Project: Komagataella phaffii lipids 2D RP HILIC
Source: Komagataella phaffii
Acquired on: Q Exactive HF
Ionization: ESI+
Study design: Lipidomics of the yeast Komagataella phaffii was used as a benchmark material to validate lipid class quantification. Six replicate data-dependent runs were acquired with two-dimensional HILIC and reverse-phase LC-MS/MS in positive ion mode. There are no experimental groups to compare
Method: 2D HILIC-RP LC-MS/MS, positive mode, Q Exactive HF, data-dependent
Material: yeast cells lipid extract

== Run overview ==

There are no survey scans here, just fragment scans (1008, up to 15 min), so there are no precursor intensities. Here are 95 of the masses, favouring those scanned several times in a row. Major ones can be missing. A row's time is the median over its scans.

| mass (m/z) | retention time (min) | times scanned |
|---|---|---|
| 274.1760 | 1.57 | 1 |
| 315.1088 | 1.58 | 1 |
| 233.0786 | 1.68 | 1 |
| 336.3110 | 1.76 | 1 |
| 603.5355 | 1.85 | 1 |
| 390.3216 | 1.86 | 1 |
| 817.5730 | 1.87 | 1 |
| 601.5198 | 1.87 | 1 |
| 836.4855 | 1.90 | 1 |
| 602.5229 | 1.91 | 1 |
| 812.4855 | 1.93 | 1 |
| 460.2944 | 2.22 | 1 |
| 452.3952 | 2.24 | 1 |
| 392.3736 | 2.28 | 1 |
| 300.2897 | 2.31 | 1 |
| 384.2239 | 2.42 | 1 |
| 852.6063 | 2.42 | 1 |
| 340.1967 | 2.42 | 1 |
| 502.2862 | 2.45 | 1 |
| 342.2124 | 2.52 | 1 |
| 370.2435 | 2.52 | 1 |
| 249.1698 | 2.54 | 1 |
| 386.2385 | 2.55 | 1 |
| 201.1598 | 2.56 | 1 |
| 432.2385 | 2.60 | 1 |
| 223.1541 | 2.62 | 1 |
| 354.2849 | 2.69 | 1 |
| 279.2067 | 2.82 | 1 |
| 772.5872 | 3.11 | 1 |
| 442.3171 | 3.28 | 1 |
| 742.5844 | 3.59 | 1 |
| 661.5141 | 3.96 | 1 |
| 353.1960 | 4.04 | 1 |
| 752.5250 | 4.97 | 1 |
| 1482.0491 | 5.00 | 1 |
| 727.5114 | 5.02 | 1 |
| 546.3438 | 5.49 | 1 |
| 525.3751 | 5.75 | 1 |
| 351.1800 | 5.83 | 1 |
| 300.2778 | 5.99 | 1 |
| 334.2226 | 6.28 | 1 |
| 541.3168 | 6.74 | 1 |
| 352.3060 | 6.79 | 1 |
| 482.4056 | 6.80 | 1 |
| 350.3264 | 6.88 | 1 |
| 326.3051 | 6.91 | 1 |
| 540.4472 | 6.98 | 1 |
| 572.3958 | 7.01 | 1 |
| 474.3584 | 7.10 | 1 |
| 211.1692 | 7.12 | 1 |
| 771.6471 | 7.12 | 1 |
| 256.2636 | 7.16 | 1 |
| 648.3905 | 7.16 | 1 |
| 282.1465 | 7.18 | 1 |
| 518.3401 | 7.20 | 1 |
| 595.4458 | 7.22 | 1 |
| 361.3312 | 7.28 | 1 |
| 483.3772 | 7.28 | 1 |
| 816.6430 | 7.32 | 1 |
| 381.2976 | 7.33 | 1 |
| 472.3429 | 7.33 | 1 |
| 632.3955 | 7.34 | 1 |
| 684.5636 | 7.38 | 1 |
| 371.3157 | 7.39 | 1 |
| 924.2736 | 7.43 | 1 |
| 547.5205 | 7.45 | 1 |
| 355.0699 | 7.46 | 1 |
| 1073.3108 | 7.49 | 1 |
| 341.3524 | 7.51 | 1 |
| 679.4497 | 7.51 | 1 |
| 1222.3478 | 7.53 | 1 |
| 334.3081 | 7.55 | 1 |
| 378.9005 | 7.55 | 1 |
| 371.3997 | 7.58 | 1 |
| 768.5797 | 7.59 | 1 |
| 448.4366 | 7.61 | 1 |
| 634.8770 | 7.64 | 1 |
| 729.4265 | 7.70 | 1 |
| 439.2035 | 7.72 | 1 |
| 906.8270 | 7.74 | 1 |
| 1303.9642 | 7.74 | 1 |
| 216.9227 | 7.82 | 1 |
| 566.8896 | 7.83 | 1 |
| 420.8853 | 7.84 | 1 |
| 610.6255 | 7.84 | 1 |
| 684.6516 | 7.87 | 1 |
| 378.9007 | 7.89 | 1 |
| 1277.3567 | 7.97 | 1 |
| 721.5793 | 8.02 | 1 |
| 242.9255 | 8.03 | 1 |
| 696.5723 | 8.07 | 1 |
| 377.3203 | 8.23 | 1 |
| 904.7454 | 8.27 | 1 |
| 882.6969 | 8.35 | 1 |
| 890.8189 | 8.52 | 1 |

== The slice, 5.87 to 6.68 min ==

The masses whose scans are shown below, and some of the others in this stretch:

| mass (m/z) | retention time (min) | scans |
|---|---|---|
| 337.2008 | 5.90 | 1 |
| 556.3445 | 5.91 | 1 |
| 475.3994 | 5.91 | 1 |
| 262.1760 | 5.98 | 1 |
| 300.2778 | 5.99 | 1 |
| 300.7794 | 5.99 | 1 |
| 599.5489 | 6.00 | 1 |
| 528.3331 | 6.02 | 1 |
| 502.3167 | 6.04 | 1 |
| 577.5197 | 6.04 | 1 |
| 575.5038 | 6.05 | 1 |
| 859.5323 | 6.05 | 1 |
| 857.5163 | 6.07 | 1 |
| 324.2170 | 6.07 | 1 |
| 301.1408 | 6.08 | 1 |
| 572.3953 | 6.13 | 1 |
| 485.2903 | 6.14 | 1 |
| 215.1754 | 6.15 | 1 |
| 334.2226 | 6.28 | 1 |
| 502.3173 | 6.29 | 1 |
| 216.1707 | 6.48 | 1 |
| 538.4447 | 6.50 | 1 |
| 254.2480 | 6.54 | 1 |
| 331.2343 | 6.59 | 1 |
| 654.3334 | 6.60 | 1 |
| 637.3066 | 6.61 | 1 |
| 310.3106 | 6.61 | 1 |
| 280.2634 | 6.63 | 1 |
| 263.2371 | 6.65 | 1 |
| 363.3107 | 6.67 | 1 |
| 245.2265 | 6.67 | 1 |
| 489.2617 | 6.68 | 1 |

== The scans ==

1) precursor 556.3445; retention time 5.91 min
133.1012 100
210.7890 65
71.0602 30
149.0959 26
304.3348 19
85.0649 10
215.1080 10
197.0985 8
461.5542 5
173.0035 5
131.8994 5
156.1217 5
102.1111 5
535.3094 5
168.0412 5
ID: Fragments with one fitting formula: 133.1012 C10H13+, 85.0649 C5H9O+, 71.0602 C3H7N2+.

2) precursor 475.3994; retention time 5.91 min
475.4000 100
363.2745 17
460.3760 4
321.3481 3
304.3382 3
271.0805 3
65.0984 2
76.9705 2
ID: Candidate ion formulas, none certain: C27H55O6+, score 0.12.

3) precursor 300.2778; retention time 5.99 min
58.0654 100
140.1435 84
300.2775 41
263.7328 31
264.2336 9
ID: Fragments with one fitting formula: 58.0654 C3H8N+.

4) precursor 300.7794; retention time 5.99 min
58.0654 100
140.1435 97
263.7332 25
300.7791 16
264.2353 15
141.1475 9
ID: Fragments with one fitting formula: 58.0654 C3H8N+.

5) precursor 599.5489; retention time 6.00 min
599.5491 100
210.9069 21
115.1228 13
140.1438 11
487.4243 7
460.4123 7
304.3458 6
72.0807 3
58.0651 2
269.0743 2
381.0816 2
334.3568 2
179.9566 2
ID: Fragments with one fitting formula: 140.1438 C9H18N+, 115.1228 C6H15N2+, 72.0807 C4H10N+, 58.0651 C3H8N+.

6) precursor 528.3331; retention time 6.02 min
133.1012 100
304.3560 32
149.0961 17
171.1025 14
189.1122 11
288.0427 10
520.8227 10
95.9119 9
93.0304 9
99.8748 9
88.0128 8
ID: Fragments with one fitting formula: 171.1025 C9H15O3+, 149.0961 C10H13O+, 133.1012 C10H13+.

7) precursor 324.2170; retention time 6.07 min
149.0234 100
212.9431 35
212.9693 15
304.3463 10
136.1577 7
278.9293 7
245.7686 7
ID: Composition C18H30NO4+; not identified further. (p = 0.97).
Fragment ions:
  m/z 149.0234 C8H5O3+

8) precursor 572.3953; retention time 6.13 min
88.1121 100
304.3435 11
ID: Fragments with one fitting formula: 88.1121 C5H14N+. Candidate ion formulas, none certain: C34H54NO6+, score 0.45.

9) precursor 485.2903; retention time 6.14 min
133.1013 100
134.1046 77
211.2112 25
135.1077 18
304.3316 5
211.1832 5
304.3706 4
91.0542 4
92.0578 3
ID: Tentative composition C29H41O6+. This ion alone may not settle the call. Some main peaks are unassigned, so the spectrum may be mixed.

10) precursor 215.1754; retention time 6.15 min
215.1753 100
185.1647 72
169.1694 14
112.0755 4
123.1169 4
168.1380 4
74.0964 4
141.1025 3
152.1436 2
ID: Ion C11H23N2O2+, likely [M+H]+ of C11H22N2O2; structure open. (p = 0.88).
Structure candidates for C11H22N2O2 [M+H]+, most likely first:
  CC1(C)CC(NC=O)CC(C)(C)N1CO (in silico), p=0.14
  N-(1-methoxy-2,2,6,6-tetramethylpiperidin-4-yl)formamide, CON1C(C)(C)CC(NC=O)CC1(C)C, p=0.03
  something else, p=0.83
Fragment ions:
  m/z 74.0964 C4H12N+
  m/z 112.0755 C6H10NO+
  m/z 123.1169 C9H15+
  m/z 168.1380 C10H18NO+
  m/z 169.1694 C10H21N2+
  m/z 185.1647 C10H21N2O+
  m/z 215.1753 precursor

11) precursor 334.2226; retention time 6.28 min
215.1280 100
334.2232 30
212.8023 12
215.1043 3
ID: Candidate ion formulas, none certain: C16H32NO6+, score 0.53.

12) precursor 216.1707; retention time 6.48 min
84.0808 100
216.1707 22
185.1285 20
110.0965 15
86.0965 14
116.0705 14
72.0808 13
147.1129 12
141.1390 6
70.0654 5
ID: Composition C10H22N3O2+; not identified further. (p = 0.99).
Fragment ions:
  m/z 70.0654 C4H8N+
  m/z 72.0808 C4H10N+
  m/z 84.0808 C5H10N+
  m/z 86.0965 C5H12N+
  m/z 110.0965 C7H12N+
  m/z 116.0705 C5H10NO2+
  m/z 141.1390 C8H17N2+
  m/z 147.1129 C6H15N2O2+
  m/z 185.1285 C9H17N2O2+
  m/z 216.1707 precursor

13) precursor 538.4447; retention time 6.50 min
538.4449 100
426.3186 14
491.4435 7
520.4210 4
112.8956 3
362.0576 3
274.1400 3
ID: Tentative composition C30H61NNaO5+.

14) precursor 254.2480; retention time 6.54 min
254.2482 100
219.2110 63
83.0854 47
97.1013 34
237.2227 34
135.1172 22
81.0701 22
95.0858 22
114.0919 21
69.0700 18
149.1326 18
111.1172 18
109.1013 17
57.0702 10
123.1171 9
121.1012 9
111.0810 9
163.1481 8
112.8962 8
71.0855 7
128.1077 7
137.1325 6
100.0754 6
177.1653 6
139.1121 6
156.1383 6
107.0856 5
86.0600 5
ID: Ion C16H32NO+, likely [M+H]+ of C16H31NO; structure open. (p = 0.74).
Fragment ions:
  m/z 57.0702 C4H9+
  m/z 69.0700 C5H9+
  m/z 71.0855 C5H11+
  m/z 81.0701 C6H9+
  m/z 83.0854 C6H11+
  m/z 86.0600 C4H8NO+
  m/z 95.0858 C7H11+
  m/z 97.1013 C7H13+
  m/z 100.0754 C5H10NO+
  m/z 107.0856 C8H11+
  m/z 109.1013 C8H13+
  m/z 111.0810 C7H11O+
  m/z 111.1172 C8H15+
  m/z 114.0919 C6H12NO+
  m/z 121.1012 C9H13+
  m/z 123.1171 C9H15+
  m/z 128.1077 C7H14NO+
  m/z 135.1172 C10H15+
  m/z 137.1325 C10H17+
  m/z 139.1121 C9H15O+
  m/z 156.1383 C9H18NO+
  m/z 219.2110 C16H27+
  m/z 254.2482 precursor

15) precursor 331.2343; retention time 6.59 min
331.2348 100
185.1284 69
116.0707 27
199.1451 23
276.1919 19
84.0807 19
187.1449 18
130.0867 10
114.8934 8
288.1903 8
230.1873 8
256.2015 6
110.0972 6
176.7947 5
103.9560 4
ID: Tentative composition C15H31N4O4+. (p = 0.59).
Fragment ions:
  m/z 84.0807 C5H10N+
  m/z 110.0972 C7H12N+
  m/z 116.0707 C5H10NO2+
  m/z 130.0867 C6H12NO2+
  m/z 185.1284 C9H17N2O2+
  m/z 187.1449 C9H19N2O2+
  m/z 199.1451 C10H19N2O2+
  m/z 230.1873 C11H24N3O2+
  m/z 256.2015 C13H26N3O2+
  m/z 276.1919 C12H26N3O4+
  m/z 331.2348 precursor

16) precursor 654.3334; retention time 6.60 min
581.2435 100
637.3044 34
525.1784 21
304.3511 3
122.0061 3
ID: Tentative composition C33H54NO8P2+. (p = 0.58).
Structure candidates for C33H50O8P2 [M+NH4]+, most likely first:
  CC(C)(C)c1ccc(OP2(=O)OCC3(CO2)COP(=O)(Oc2ccc(C(C)(C)C)cc2C(C)(C)C)OC3)c(C(C)(C)C)c1, p=0.33
  something else, p=0.67
Fragment ions:
  m/z 525.1784 C25H35O8P2+
  m/z 581.2435 C29H43O8P2+
  m/z 637.3044 C33H51O8P2+

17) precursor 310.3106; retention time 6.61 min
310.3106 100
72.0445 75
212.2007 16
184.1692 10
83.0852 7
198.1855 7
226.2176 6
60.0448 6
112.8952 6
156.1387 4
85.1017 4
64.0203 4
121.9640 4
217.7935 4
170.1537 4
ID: Composition C20H40NO+; not identified further. (p = 1.00).
Fragment ions:
  m/z 60.0448 C2H6NO+
  m/z 72.0445 C3H6NO+
  m/z 83.0852 C6H11+
  m/z 85.1017 C6H13+
  m/z 156.1387 C9H18NO+
  m/z 170.1537 C10H20NO+
  m/z 184.1692 C11H22NO+
  m/z 198.1855 C12H24NO+
  m/z 212.2007 C13H26NO+
  m/z 226.2176 C14H28NO+
  m/z 310.3106 precursor

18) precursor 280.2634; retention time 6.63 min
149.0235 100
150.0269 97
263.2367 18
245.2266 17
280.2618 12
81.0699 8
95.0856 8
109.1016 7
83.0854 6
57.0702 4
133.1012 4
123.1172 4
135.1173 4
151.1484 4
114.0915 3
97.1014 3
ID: Tentative composition C18H34NO+. Some main peaks are unassigned, so the spectrum may be mixed.

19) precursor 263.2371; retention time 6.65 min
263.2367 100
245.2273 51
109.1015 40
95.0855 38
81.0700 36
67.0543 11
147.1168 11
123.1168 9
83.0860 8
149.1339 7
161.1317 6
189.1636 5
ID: Composition C18H31O+; not identified further. (p = 1.00). Class: Fatty Acyls.
Fragment ions:
  m/z 67.0543 C5H7+
  m/z 81.0700 C6H9+
  m/z 83.0860 C6H11+
  m/z 95.0855 C7H11+
  m/z 109.1015 C8H13+
  m/z 123.1168 C9H15+
  m/z 147.1168 C11H15+
  m/z 161.1317 C12H17+
  m/z 189.1636 C14H21+
  m/z 245.2273 C18H29+
  m/z 263.2367 precursor

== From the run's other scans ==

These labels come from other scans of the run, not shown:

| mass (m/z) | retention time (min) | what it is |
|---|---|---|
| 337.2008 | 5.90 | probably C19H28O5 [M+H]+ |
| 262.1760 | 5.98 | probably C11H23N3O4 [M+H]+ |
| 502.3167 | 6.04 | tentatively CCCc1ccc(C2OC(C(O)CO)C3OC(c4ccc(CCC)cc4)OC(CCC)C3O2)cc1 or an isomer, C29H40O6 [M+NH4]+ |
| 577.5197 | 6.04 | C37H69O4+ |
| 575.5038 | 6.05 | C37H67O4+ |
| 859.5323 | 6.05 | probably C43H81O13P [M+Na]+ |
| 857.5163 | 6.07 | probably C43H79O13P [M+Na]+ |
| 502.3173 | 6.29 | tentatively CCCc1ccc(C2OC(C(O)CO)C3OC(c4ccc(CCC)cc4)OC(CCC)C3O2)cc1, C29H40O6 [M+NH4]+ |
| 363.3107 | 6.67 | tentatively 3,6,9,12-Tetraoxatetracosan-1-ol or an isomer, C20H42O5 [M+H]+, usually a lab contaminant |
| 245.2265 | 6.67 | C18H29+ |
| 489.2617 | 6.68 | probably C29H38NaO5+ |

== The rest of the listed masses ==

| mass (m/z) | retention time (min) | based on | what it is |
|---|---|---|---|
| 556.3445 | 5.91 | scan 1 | not assigned |
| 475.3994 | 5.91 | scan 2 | not assigned |
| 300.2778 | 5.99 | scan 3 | not assigned |
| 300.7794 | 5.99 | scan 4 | not assigned |
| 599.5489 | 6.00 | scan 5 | not assigned |
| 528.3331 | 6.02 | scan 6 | not assigned |
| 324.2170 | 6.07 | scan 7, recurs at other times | C18H30NO4+ (perhaps background, or a peak's tail) |
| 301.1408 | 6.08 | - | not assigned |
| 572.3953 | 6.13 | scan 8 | not assigned |
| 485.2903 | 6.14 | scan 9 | tentatively C29H41O6+ (the spectrum may be mixed) |
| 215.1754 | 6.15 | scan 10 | probably C11H22N2O2 [M+H]+ |
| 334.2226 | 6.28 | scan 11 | not assigned |
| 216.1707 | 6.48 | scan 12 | C10H22N3O2+ |
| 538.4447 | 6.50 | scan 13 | tentatively C30H61NNaO5+ |
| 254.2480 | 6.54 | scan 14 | probably C16H31NO [M+H]+ |
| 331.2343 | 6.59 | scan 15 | tentatively C15H31N4O4+ |
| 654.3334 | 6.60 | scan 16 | tentatively C33H54NO8P2+ |
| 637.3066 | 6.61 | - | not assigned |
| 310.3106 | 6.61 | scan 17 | C20H40NO+ |
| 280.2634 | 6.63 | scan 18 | tentatively C18H34NO+ (the spectrum may be mixed) |
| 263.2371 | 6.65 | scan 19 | C18H31O+ |